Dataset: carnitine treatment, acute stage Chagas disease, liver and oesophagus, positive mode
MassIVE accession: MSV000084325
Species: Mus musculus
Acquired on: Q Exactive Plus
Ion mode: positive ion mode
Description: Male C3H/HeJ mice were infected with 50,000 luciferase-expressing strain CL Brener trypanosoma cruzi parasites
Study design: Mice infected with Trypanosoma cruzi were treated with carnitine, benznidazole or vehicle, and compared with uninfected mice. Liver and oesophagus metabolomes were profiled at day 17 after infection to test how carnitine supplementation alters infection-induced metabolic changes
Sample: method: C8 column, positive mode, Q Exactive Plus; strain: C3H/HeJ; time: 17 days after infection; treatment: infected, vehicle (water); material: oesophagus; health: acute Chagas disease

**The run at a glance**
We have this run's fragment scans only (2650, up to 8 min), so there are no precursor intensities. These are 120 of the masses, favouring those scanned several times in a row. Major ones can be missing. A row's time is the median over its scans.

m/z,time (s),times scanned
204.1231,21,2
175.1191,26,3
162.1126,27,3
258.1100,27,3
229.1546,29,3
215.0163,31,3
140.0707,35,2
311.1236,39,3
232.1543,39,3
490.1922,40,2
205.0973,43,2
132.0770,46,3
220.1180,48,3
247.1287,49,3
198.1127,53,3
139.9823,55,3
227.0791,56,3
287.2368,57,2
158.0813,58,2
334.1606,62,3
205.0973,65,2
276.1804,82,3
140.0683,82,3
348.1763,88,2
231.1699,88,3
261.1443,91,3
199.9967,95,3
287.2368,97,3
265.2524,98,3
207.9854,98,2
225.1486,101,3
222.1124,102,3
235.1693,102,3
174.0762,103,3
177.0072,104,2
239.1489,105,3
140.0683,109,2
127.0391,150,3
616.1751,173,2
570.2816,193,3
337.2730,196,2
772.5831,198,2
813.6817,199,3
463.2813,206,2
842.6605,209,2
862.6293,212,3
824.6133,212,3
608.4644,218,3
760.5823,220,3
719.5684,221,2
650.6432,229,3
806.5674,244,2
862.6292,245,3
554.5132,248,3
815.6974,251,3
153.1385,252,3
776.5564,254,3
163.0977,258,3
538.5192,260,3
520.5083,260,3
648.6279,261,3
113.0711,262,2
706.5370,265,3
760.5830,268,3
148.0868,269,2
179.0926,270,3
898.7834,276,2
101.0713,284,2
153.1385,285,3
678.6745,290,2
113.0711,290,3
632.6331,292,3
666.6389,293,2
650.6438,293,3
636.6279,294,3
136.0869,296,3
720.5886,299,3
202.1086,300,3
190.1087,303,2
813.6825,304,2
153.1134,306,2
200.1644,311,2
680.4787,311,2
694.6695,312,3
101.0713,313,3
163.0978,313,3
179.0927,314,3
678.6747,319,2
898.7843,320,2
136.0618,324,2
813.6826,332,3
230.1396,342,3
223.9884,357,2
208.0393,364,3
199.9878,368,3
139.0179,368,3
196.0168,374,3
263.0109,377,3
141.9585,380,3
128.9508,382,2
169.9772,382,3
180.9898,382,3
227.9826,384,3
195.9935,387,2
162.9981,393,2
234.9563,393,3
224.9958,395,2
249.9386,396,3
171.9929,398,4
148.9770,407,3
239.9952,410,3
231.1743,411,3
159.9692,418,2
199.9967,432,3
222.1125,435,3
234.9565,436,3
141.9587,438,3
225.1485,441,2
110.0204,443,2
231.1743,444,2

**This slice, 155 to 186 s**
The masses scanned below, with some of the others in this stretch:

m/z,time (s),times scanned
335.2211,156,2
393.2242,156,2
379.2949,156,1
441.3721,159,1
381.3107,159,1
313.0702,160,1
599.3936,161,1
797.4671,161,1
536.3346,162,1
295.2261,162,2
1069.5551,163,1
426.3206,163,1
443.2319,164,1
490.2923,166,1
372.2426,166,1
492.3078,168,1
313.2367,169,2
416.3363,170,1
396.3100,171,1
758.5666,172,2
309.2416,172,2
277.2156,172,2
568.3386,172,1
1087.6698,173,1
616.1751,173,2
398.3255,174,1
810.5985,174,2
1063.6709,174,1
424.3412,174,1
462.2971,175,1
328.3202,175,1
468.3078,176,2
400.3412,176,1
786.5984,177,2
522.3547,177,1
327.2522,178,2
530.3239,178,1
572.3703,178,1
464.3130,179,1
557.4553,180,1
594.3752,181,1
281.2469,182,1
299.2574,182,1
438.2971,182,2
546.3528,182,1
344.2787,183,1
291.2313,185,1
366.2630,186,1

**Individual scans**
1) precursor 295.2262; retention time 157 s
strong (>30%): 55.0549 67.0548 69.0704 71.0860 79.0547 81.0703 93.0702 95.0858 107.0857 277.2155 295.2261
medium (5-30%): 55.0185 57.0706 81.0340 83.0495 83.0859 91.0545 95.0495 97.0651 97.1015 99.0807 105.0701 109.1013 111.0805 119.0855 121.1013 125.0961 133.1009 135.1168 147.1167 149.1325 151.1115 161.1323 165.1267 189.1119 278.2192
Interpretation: The ion is C18H31O3+.
Annotated peaks:
  55.0185 = C3H3O+
  55.0549 = C4H7+
  57.0706 = C4H9+
  67.0548 = C5H7+
  69.0704 = C5H9+
  71.0860 = C5H11+
  79.0547 = C6H7+
  81.0340 = C5H5O+
  81.0703 = C6H9+
  83.0495 = C5H7O+
  83.0859 = C6H11+
  91.0545 = C7H7+
  93.0702 = C7H9+
  95.0495 = C6H7O+
  95.0858 = C7H11+
  97.0651 = C6H9O+ (C12H22O2 lost)
  97.1015 = C7H13+ (C11H18O3 lost)
  99.0807 = C6H11O+ (C12H20O2 lost)
  105.0701 = C8H9+ (C10H22O3 lost)
  107.0857 = C8H11+ (C10H20O3 lost)
  109.1013 = C8H13+ (C10H18O3 lost)
  111.0805 = C7H11O+ (C11H20O2 lost)
  119.0855 = C9H11+ (C9H20O3 lost)
  121.1013 = C9H13+ (C9H18O3 lost)
  125.0961 = C8H13O+ (C10H18O2 lost)
  133.1009 = C10H13+ (C8H18O3 lost)
  135.1168 = C10H15+ (C8H16O3 lost)
  147.1167 = C11H15+ (C7H16O3 lost)
  149.1325 = C11H17+ (C7H14O3 lost)
  151.1115 = C10H15O+ (C8H16O2 lost)
  161.1323 = C12H17+ (C6H14O3 lost)
  165.1267 = C11H17O+ (C7H14O2 lost)
  277.2155 = C18H29O2+ (H2O lost)
  295.2261 = C18H31O3+ (precursor)

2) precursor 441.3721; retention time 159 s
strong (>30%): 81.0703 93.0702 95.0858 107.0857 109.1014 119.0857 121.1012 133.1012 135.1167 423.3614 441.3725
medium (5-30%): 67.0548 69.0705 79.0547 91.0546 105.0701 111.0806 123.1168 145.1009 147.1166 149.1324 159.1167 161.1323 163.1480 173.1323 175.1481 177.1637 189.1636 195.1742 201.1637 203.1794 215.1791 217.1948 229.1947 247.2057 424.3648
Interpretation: The ion is C30H49O2+. Class: Prenol lipids.
Annotated peaks:
  67.0548 = C5H7+
  69.0705 = C5H9+
  79.0547 = C6H7+
  81.0703 = C6H9+
  91.0546 = C7H7+
  93.0702 = C7H9+
  95.0858 = C7H11+
  105.0701 = C8H9+
  107.0857 = C8H11+
  109.1014 = C8H13+
  111.0806 = C7H11O+
  119.0857 = C9H11+
  121.1012 = C9H13+
  123.1168 = C9H15+
  133.1012 = C10H13+
  135.1167 = C10H15+
  145.1009 = C11H13+
  147.1166 = C11H15+
  149.1324 = C11H17+
  159.1167 = C12H15+
  161.1323 = C12H17+
  163.1480 = C12H19+
  173.1323 = C13H17+
  175.1481 = C13H19+
  177.1637 = C13H21+
  189.1636 = C14H21+
  195.1742 = C13H23O+
  201.1637 = C15H21+
  203.1794 = C15H23+
  215.1791 = C16H23+
  217.1948 = C16H25+
  229.1947 = C17H25+
  247.2057 = C17H27O+ (C13H22O lost)
  423.3614 = C30H47O+ (H2O lost)
  441.3725 = C30H49O2+ (precursor)

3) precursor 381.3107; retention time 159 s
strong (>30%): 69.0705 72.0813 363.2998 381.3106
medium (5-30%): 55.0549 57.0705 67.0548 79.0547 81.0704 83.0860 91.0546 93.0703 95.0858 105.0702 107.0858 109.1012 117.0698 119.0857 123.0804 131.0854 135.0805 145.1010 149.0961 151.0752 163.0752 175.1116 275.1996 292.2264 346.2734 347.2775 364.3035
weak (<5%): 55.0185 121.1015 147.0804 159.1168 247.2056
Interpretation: Ion formula probably C22H41N2O3+.
Annotated peaks:
  55.0185 = C3H3O+
  55.0549 = C4H7+
  57.0705 = C4H9+
  67.0548 = C5H7+
  69.0705 = C5H9+
  72.0813 = C4H10N+
  79.0547 = C6H7+
  81.0704 = C6H9+
  83.0860 = C6H11+
  91.0546 = C7H7+
  93.0703 = C7H9+
  95.0858 = C7H11+
  105.0702 = C8H9+
  107.0858 = C8H11+
  109.1012 = C8H13+
  117.0698 = C9H9+
  119.0857 = C9H11+
  121.1015 = C9H13+
  123.0804 = C8H11O+
  131.0854 = C10H11+
  135.0805 = C9H11O+
  145.1010 = C11H13+
  147.0804 = C10H11O+
  149.0961 = C10H13O+
  151.0752 = C9H11O2+
  159.1168 = C12H15+
  163.0752 = C10H11O2+
  175.1116 = C12H15O+
  247.2056 = C17H27O+ (C5H14N2O2 lost)
  292.2264 = C18H30NO2+ (C4H11NO lost)
  346.2734 = C22H36NO2+ (H2O + NH3 lost)
  363.2998 = C22H39N2O2+ (H2O lost)
  381.3106 = C22H41N2O3+ (precursor)

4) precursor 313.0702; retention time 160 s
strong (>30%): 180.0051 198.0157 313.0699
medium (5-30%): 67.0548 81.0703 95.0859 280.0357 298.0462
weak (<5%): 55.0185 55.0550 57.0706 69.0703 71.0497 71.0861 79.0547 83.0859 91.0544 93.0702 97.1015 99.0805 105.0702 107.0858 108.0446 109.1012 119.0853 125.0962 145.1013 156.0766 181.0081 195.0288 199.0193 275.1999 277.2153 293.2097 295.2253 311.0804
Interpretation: Ion C17H13O6+, likely [M+H]+ of C17H12O6; structure open.
Annotated peaks:
  55.0185 = C3H3O+
  67.0548 = C5H7+
  79.0547 = C6H7+
  91.0544 = C7H7+
  195.0288 = C9H7O5+ (C8H6O lost)
  198.0157 = C8H6O6+•
  313.0699 = C17H13O6+ (precursor)

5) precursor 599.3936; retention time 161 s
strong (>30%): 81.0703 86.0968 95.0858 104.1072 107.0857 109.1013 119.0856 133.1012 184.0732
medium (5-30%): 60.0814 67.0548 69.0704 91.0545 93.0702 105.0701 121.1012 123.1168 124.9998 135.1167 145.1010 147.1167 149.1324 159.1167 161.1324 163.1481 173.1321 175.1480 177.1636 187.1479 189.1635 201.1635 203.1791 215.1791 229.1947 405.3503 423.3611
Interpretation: Low-mass fragments fit 173.1321 C13H17+, 163.1481 C12H19+, 161.1324 C12H17+, 159.1167 C12H15+, 149.1324 C11H17+, 147.1167 C11H15+, 145.1010 C11H13+, 135.1167 C10H15+, 133.1012 C10H13+, 123.1168 C9H15+, 121.1012 C9H13+, 119.0856 C9H11+, 109.1013 C8H13+, 107.0857 C8H11+, 105.0701 C8H9+, 104.1072 C5H14NO+, 95.0858 C7H11+, 93.0702 C7H9+, 91.0545 C7H7+, 86.0968 C5H12N+, 81.0703 C6H9+, 69.0704 C5H9+, 67.0548 C5H7+, 60.0814 C3H10N+.

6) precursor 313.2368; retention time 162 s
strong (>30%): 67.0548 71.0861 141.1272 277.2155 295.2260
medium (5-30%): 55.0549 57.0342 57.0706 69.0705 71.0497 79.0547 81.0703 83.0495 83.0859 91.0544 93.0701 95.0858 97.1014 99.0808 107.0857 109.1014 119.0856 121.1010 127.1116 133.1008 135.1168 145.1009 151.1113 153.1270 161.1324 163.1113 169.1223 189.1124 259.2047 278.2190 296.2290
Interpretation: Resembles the [M+H]+ spectrum of FA 18:2;O (m/z 297.2424); the precursor differs by +O. Formula C18H32O4, [M+H]+. The link is tentative.
Annotated peaks:
  55.0549 = C4H7+
  57.0706 = C4H9+
  67.0548 = C5H7+
  69.0705 = C5H9+
  71.0497 = C4H7O+
  71.0861 = C5H11+
  79.0547 = C6H7+
  81.0703 = C6H9+
  83.0495 = C5H7O+
  83.0859 = C6H11+
  91.0544 = C7H7+
  93.0701 = C7H9+
  95.0858 = C7H11+
  97.1014 = C7H13+
  99.0808 = C6H11O+
  107.0857 = C8H11+
  109.1014 = C8H13+
  119.0856 = C9H11+
  121.1010 = C9H13+ (C9H20O4 lost)
  127.1116 = C8H15O+ (C10H18O3 lost)
  133.1008 = C10H13+
  135.1168 = C10H15+ (C8H18O4 lost)
  145.1009 = C11H13+
  151.1113 = C10H15O+ (C8H18O3 lost)
  153.1270 = C10H17O+ (C8H16O3 lost)
  161.1324 = C12H17+
  163.1113 = C11H15O+
  169.1223 = C10H17O2+ (C8H16O2 lost)
  277.2155 = C18H29O2+ (2 H2O lost)
  295.2260 = C18H31O3+ (H2O lost)

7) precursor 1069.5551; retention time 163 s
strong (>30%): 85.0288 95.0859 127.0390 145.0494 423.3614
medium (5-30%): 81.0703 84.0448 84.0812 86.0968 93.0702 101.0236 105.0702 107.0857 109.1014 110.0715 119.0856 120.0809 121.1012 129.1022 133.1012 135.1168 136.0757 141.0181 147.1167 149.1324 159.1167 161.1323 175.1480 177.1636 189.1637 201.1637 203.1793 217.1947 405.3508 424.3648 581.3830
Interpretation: Low-mass fragments fit 161.1323 C12H17+, 159.1167 C12H15+, 149.1324 C11H17+, 147.1167 C11H15+, 135.1168 C10H15+, 133.1012 C10H13+, 121.1012 C9H13+, 120.0809 C8H10N+, 119.0856 C9H11+, 110.0715 C5H8N3+, 109.1014 C8H13+, 107.0857 C8H11+, 105.0702 C8H9+, 101.0236 C4H5O3+, 95.0859 C7H11+, 93.0702 C7H9+, 86.0968 C5H12N+, 85.0288 C4H5O2+, 84.0812 C5H10N+, 84.0448 C4H6NO+, 81.0703 C6H9+.

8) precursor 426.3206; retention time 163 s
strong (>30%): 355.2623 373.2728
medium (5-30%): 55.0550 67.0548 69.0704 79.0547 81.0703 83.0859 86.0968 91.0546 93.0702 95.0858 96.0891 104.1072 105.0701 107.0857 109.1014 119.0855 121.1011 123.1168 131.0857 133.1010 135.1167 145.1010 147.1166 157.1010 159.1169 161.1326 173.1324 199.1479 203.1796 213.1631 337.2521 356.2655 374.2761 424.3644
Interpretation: The ion is C24H44NO5+. Class: Steroids and steroid derivatives.
Annotated peaks:
  55.0550 = C4H7+
  67.0548 = C5H7+
  69.0704 = C5H9+
  79.0547 = C6H7+
  81.0703 = C6H9+
  83.0859 = C6H11+
  91.0546 = C7H7+
  93.0702 = C7H9+
  95.0858 = C7H11+
  105.0701 = C8H9+
  107.0857 = C8H11+
  109.1014 = C8H13+
  119.0855 = C9H11+
  121.1011 = C9H13+
  123.1168 = C9H15+
  131.0857 = C10H11+
  133.1010 = C10H13+
  135.1167 = C10H15+
  145.1010 = C11H13+
  147.1166 = C11H15+
  157.1010 = C12H13+
  159.1169 = C12H15+
  161.1326 = C12H17+
  173.1324 = C13H17+
  199.1479 = C15H19+
  203.1796 = C15H23+
  337.2521 = C24H33O+
  355.2623 = C24H35O2+
  373.2728 = C24H37O3+ (2 H2O + NH3 lost)

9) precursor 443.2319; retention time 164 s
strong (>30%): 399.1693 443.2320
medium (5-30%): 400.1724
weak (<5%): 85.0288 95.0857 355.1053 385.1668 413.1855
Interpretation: The ion is C28H31N2O3+. Class: Benzopyrans.
Annotated peaks:
  85.0288 = C4H5O2+
  95.0857 = C7H11+
  399.1693 = C25H23N2O3+ (C3H8 lost)
  413.1855 = C26H25N2O3+ (C2H6 lost)
  443.2320 = C28H31N2O3+ (precursor)

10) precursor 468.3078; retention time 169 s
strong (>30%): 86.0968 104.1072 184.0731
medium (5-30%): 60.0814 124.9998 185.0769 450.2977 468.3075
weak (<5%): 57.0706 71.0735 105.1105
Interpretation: Fragments are those of a lysophosphatidylcholine. Mass fits LPC 14:0, C22H46NO7P, as [M+H]+.
Annotated peaks:
  57.0706 = C4H9+
  60.0814 = C3H10N+
  86.0968 = C5H12N+
  104.1072 = C5H14NO+
  124.9998 = C2H6O4P+
  184.0731 = C5H15NO4P+
  450.2977 = C22H45NO6P+ (H2O lost)
  468.3075 = C22H47NO7P+ (precursor)

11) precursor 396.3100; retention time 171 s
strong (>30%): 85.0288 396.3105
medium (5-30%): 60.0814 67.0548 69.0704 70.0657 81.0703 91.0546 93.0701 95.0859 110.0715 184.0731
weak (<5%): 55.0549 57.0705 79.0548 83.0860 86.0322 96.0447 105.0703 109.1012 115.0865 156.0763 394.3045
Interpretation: CAR 16:2, C23H41NO4, [M+H]+; acylcarnitine by its class-specific fragments.
Annotated peaks:
  55.0549 = C4H7+
  57.0705 = C4H9+
  60.0814 = C3H10N+
  67.0548 = C5H7+
  69.0704 = C5H9+
  70.0657 = C4H8N+
  79.0548 = C6H7+
  81.0703 = C6H9+
  83.0860 = C6H11+
  85.0288 = C4H5O2+
  91.0546 = C7H7+
  93.0701 = C7H9+
  95.0859 = C7H11+
  96.0447 = C5H6NO+
  105.0703 = C8H9+
  109.1012 = C8H13+

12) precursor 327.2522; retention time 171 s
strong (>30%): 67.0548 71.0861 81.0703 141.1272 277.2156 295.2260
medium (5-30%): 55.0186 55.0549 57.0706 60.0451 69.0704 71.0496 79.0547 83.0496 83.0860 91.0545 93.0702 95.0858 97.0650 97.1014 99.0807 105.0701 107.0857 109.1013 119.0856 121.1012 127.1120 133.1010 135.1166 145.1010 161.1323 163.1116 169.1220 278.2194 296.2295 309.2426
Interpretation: Ion C19H35O4+, likely [M+H]+ of C19H34O4; structure open. Class: Fatty Acyls.
Candidates for C19H34O4 [M+H]+, with the chance of each:
  CCCCCC(=O)CCCC(=O)CCCCCCCC(=O)OC (in silico) 0.12
  other 0.88
Annotated peaks:
  55.0186 = C3H3O+
  55.0549 = C4H7+
  57.0706 = C4H9+
  67.0548 = C5H7+
  69.0704 = C5H9+
  71.0496 = C4H7O+
  71.0861 = C5H11+
  79.0547 = C6H7+
  81.0703 = C6H9+
  83.0496 = C5H7O+
  83.0860 = C6H11+
  91.0545 = C7H7+
  93.0702 = C7H9+
  95.0858 = C7H11+
  97.0650 = C6H9O+
  97.1014 = C7H13+
  99.0807 = C6H11O+
  105.0701 = C8H9+
  107.0857 = C8H11+
  109.1013 = C8H13+
  119.0856 = C9H11+
  121.1012 = C9H13+
  127.1120 = C8H15O+
  133.1010 = C10H13+
  135.1166 = C10H15+ (C9H20O4 lost)
  141.1272 = C9H17O+ (C10H18O3 lost)
  145.1010 = C11H13+
  161.1323 = C12H17+
  163.1116 = C11H15O+
  169.1220 = C10H17O2+ (C9H18O2 lost)
  277.2156 = C18H29O2+
  295.2260 = C18H31O3+ (CH4O lost)
  309.2426 = C19H33O3+ (H2O lost)

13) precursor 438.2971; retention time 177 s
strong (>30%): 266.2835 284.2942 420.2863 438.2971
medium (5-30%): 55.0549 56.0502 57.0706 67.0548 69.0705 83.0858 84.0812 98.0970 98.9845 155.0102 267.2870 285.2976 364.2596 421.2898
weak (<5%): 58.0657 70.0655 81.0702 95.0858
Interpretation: [M+H]+ of C21H44NO6P. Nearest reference: LPE O-16:1; the fit is partial. (ether lysophosphatidylethanolamine).
Annotated peaks:
  81.0702 = C6H9+
  83.0858 = C6H11+
  84.0812 = C5H10N+
  95.0858 = C7H11+
  98.0970 = C6H12N+
  98.9845 = H4O4P+
  155.0102 = C3H8O5P+
  266.2835 = C18H36N+ (C3H9O6P lost)
  284.2942 = C18H38NO+ (C3H7O5P lost)
  420.2863 = C21H43NO5P+ (H2O lost)
  438.2971 = C21H45NO6P+ (precursor)

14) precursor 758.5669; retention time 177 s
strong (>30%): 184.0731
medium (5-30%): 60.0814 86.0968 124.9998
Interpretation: Lipid: PC 34:2 (C42H80NO8P, [M+H]+).
Annotated peaks:
  60.0814 = C3H10N+
  86.0968 = C5H12N+
  124.9998 = C2H6O4P+
  184.0731 = C5H15NO4P+

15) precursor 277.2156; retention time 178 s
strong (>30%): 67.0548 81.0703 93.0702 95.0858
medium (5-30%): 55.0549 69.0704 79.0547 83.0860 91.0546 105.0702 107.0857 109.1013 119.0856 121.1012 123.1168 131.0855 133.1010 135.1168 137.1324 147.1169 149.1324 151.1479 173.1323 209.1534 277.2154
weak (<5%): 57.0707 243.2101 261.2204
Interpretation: This mass peaks at the same time as that of scan 6, and together they fit one molecule, C18H32O4, as [M+H]+ there and [M+H-2H2O]+ here. That would make the ion C18H29O2+.
Annotated peaks:
  55.0549 = C4H7+
  57.0707 = C4H9+
  67.0548 = C5H7+
  69.0704 = C5H9+
  79.0547 = C6H7+ (C12H22O2 lost)
  81.0703 = C6H9+ (C12H20O2 lost)
  83.0860 = C6H11+ (C12H18O2 lost)
  91.0546 = C7H7+ (C11H22O2 lost)
  93.0702 = C7H9+ (C11H20O2 lost)
  95.0858 = C7H11+ (C11H18O2 lost)
  105.0702 = C8H9+ (C10H20O2 lost)
  107.0857 = C8H11+ (C10H18O2 lost)
  109.1013 = C8H13+ (C10H16O2 lost)
  119.0856 = C9H11+ (C9H18O2 lost)
  121.1012 = C9H13+ (C9H16O2 lost)
  123.1168 = C9H15+ (C9H14O2 lost)
  131.0855 = C10H11+ (C8H18O2 lost)
  133.1010 = C10H13+ (C8H16O2 lost)
  135.1168 = C10H15+ (C8H14O2 lost)
  137.1324 = C10H17+ (C8H12O2 lost)
  147.1169 = C11H15+ (C7H14O2 lost)
  149.1324 = C11H17+ (C7H12O2 lost)
  151.1479 = C11H19+ (C7H10O2 lost)
  173.1323 = C13H17+ (C5H12O2 lost)
  209.1534 = C13H21O2+ (C5H8 lost)
  277.2154 = C18H29O2+ (precursor)

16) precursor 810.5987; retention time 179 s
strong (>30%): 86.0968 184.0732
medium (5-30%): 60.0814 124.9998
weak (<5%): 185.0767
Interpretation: phosphatidylcholine; PC 38:4; C46H84NO8P; [M+H]+.
Annotated peaks:
  60.0814 = C3H10N+
  86.0968 = C5H12N+
  124.9998 = C2H6O4P+
  184.0732 = C5H15NO4P+

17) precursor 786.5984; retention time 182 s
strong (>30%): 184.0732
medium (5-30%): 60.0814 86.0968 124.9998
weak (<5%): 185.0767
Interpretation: PC 36:2, C44H84NO8P, [M+H]+; phosphatidylcholine by its class-specific fragments.
Annotated peaks:
  60.0814 = C3H10N+
  86.0968 = C5H12N+
  124.9998 = C2H6O4P+
  184.0732 = C5H15NO4P+

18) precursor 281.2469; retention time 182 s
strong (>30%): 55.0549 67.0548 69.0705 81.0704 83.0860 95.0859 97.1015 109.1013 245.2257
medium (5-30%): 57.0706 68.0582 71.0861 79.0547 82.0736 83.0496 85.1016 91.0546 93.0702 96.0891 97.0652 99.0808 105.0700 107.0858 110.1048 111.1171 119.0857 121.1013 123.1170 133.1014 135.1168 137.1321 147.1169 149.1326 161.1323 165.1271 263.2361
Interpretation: [M+H]+ of FA 18:2, C18H32O2; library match, given at the level the spectrum supports. Compound class: fatty acid.
Annotated peaks:
  55.0549 = C4H7+
  57.0706 = C4H9+
  67.0548 = C5H7+
  69.0705 = C5H9+
  71.0861 = C5H11+
  79.0547 = C6H7+
  81.0704 = C6H9+
  83.0496 = C5H7O+ (C13H26O lost)
  83.0860 = C6H11+ (C12H22O2 lost)
  85.1016 = C6H13+ (C12H20O2 lost)
  91.0546 = C7H7+
  93.0702 = C7H9+ (C11H24O2 lost)
  95.0859 = C7H11+ (C11H22O2 lost)
  97.0652 = C6H9O+ (C12H24O lost)
  97.1015 = C7H13+ (C11H20O2 lost)
  105.0700 = C8H9+
  107.0858 = C8H11+ (C10H22O2 lost)
  109.1013 = C8H13+ (C10H20O2 lost)
  111.1171 = C8H15+ (C10H18O2 lost)
  119.0857 = C9H11+
  121.1013 = C9H13+ (C9H20O2 lost)
  123.1170 = C9H15+ (C9H18O2 lost)
  133.1014 = C10H13+
  135.1168 = C10H15+ (C8H18O2 lost)
  137.1321 = C10H17+ (C8H16O2 lost)
  147.1169 = C11H15+
  149.1326 = C11H17+ (C7H16O2 lost)
  165.1271 = C11H17O+ (C7H16O lost)
  245.2257 = C18H29+ (2 H2O lost)

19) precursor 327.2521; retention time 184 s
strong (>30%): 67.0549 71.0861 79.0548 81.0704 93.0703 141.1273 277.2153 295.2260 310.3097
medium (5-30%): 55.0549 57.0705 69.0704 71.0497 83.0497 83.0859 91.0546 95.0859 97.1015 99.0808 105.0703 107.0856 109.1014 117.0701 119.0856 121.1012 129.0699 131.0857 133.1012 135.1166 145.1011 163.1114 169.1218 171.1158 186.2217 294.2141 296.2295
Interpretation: Ion C19H35O4+, likely [M+H]+ of C19H34O4; structure open. Class: Fatty Acyls.
Candidates for C19H34O4 [M+H]+, with the chance of each:
  CCCCCC(=O)CCCC(=O)CCCCCCCC(=O)OC (in silico) 0.12
  other 0.88
Annotated peaks:
  55.0549 = C4H7+
  57.0705 = C4H9+
  67.0549 = C5H7+
  69.0704 = C5H9+
  71.0497 = C4H7O+
  71.0861 = C5H11+
  79.0548 = C6H7+
  81.0704 = C6H9+
  83.0497 = C5H7O+
  83.0859 = C6H11+
  91.0546 = C7H7+
  93.0703 = C7H9+
  95.0859 = C7H11+
  97.1015 = C7H13+
  99.0808 = C6H11O+
  105.0703 = C8H9+
  107.0856 = C8H11+
  109.1014 = C8H13+
  117.0701 = C9H9+
  119.0856 = C9H11+
  121.1012 = C9H13+
  129.0699 = C10H9+
  131.0857 = C10H11+
  133.1012 = C10H13+
  135.1166 = C10H15+ (C9H20O4 lost)
  141.1273 = C9H17O+ (C10H18O3 lost)
  145.1011 = C11H13+
  163.1114 = C11H15O+
  169.1218 = C10H17O2+ (C9H18O2 lost)
  295.2260 = C18H31O3+ (CH4O lost)

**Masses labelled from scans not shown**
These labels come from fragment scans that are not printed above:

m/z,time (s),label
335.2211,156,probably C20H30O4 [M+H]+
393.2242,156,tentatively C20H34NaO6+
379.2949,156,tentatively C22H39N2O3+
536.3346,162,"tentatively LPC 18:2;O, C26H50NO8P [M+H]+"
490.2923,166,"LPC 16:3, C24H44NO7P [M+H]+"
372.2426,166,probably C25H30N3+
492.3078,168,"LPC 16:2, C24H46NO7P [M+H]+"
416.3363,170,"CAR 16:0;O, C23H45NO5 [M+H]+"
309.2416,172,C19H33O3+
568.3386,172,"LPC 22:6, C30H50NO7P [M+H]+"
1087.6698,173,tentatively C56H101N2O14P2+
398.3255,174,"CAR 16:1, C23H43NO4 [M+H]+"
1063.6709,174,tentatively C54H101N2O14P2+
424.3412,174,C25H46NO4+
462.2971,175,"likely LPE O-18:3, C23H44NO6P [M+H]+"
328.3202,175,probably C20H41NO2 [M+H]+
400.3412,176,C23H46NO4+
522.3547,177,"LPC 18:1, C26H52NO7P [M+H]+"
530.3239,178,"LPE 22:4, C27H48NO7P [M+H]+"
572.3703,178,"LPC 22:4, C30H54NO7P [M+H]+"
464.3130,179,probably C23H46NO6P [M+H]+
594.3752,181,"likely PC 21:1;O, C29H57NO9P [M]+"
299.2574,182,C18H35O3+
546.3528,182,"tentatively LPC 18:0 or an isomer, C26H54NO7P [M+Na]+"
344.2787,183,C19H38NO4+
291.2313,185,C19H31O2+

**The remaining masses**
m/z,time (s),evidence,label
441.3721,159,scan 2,C30H49O2+
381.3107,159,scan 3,tentatively C22H41N2O3+
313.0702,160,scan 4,probably C17H12O6 [M+H]+
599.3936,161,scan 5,unknown
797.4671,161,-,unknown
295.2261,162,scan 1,C18H31O3+
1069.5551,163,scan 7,unknown
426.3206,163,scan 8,C24H44NO5+
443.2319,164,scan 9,C28H31N2O3+
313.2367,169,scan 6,probably C18H32O4 [M+H]+
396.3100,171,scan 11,"CAR 16:2, C23H41NO4 [M+H]+"
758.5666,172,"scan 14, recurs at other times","PC 34:2, C42H80NO8P [M+H]+ (perhaps background, or a peak's tail)"
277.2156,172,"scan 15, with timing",probably [M+H-2H2O]+ of the molecule that gives 313.2367 (C18H32O4)
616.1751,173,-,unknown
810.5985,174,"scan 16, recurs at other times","PC 38:4, C46H84NO8P [M+H]+ (perhaps background, or a peak's tail)"
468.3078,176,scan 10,"LPC 14:0, C22H46NO7P [M+H]+"
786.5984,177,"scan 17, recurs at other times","PC 36:2, C44H84NO8P [M+H]+ (perhaps background, or a peak's tail)"
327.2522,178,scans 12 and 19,probably C19H34O4 [M+H]+
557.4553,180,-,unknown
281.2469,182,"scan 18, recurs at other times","putatively FA 18:2, C18H32O2 [M+H]+ (perhaps background, or a peak's tail)"
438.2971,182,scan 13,"tentatively LPE O-16:1 or an isomer, C21H44NO6P [M+H]+"
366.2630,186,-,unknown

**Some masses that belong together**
- At 169 s, 2 masses probably come from one molecule, C18H32O4: 313.2367 [M+H]+ and 277.2156 [M+H-2H2O]+.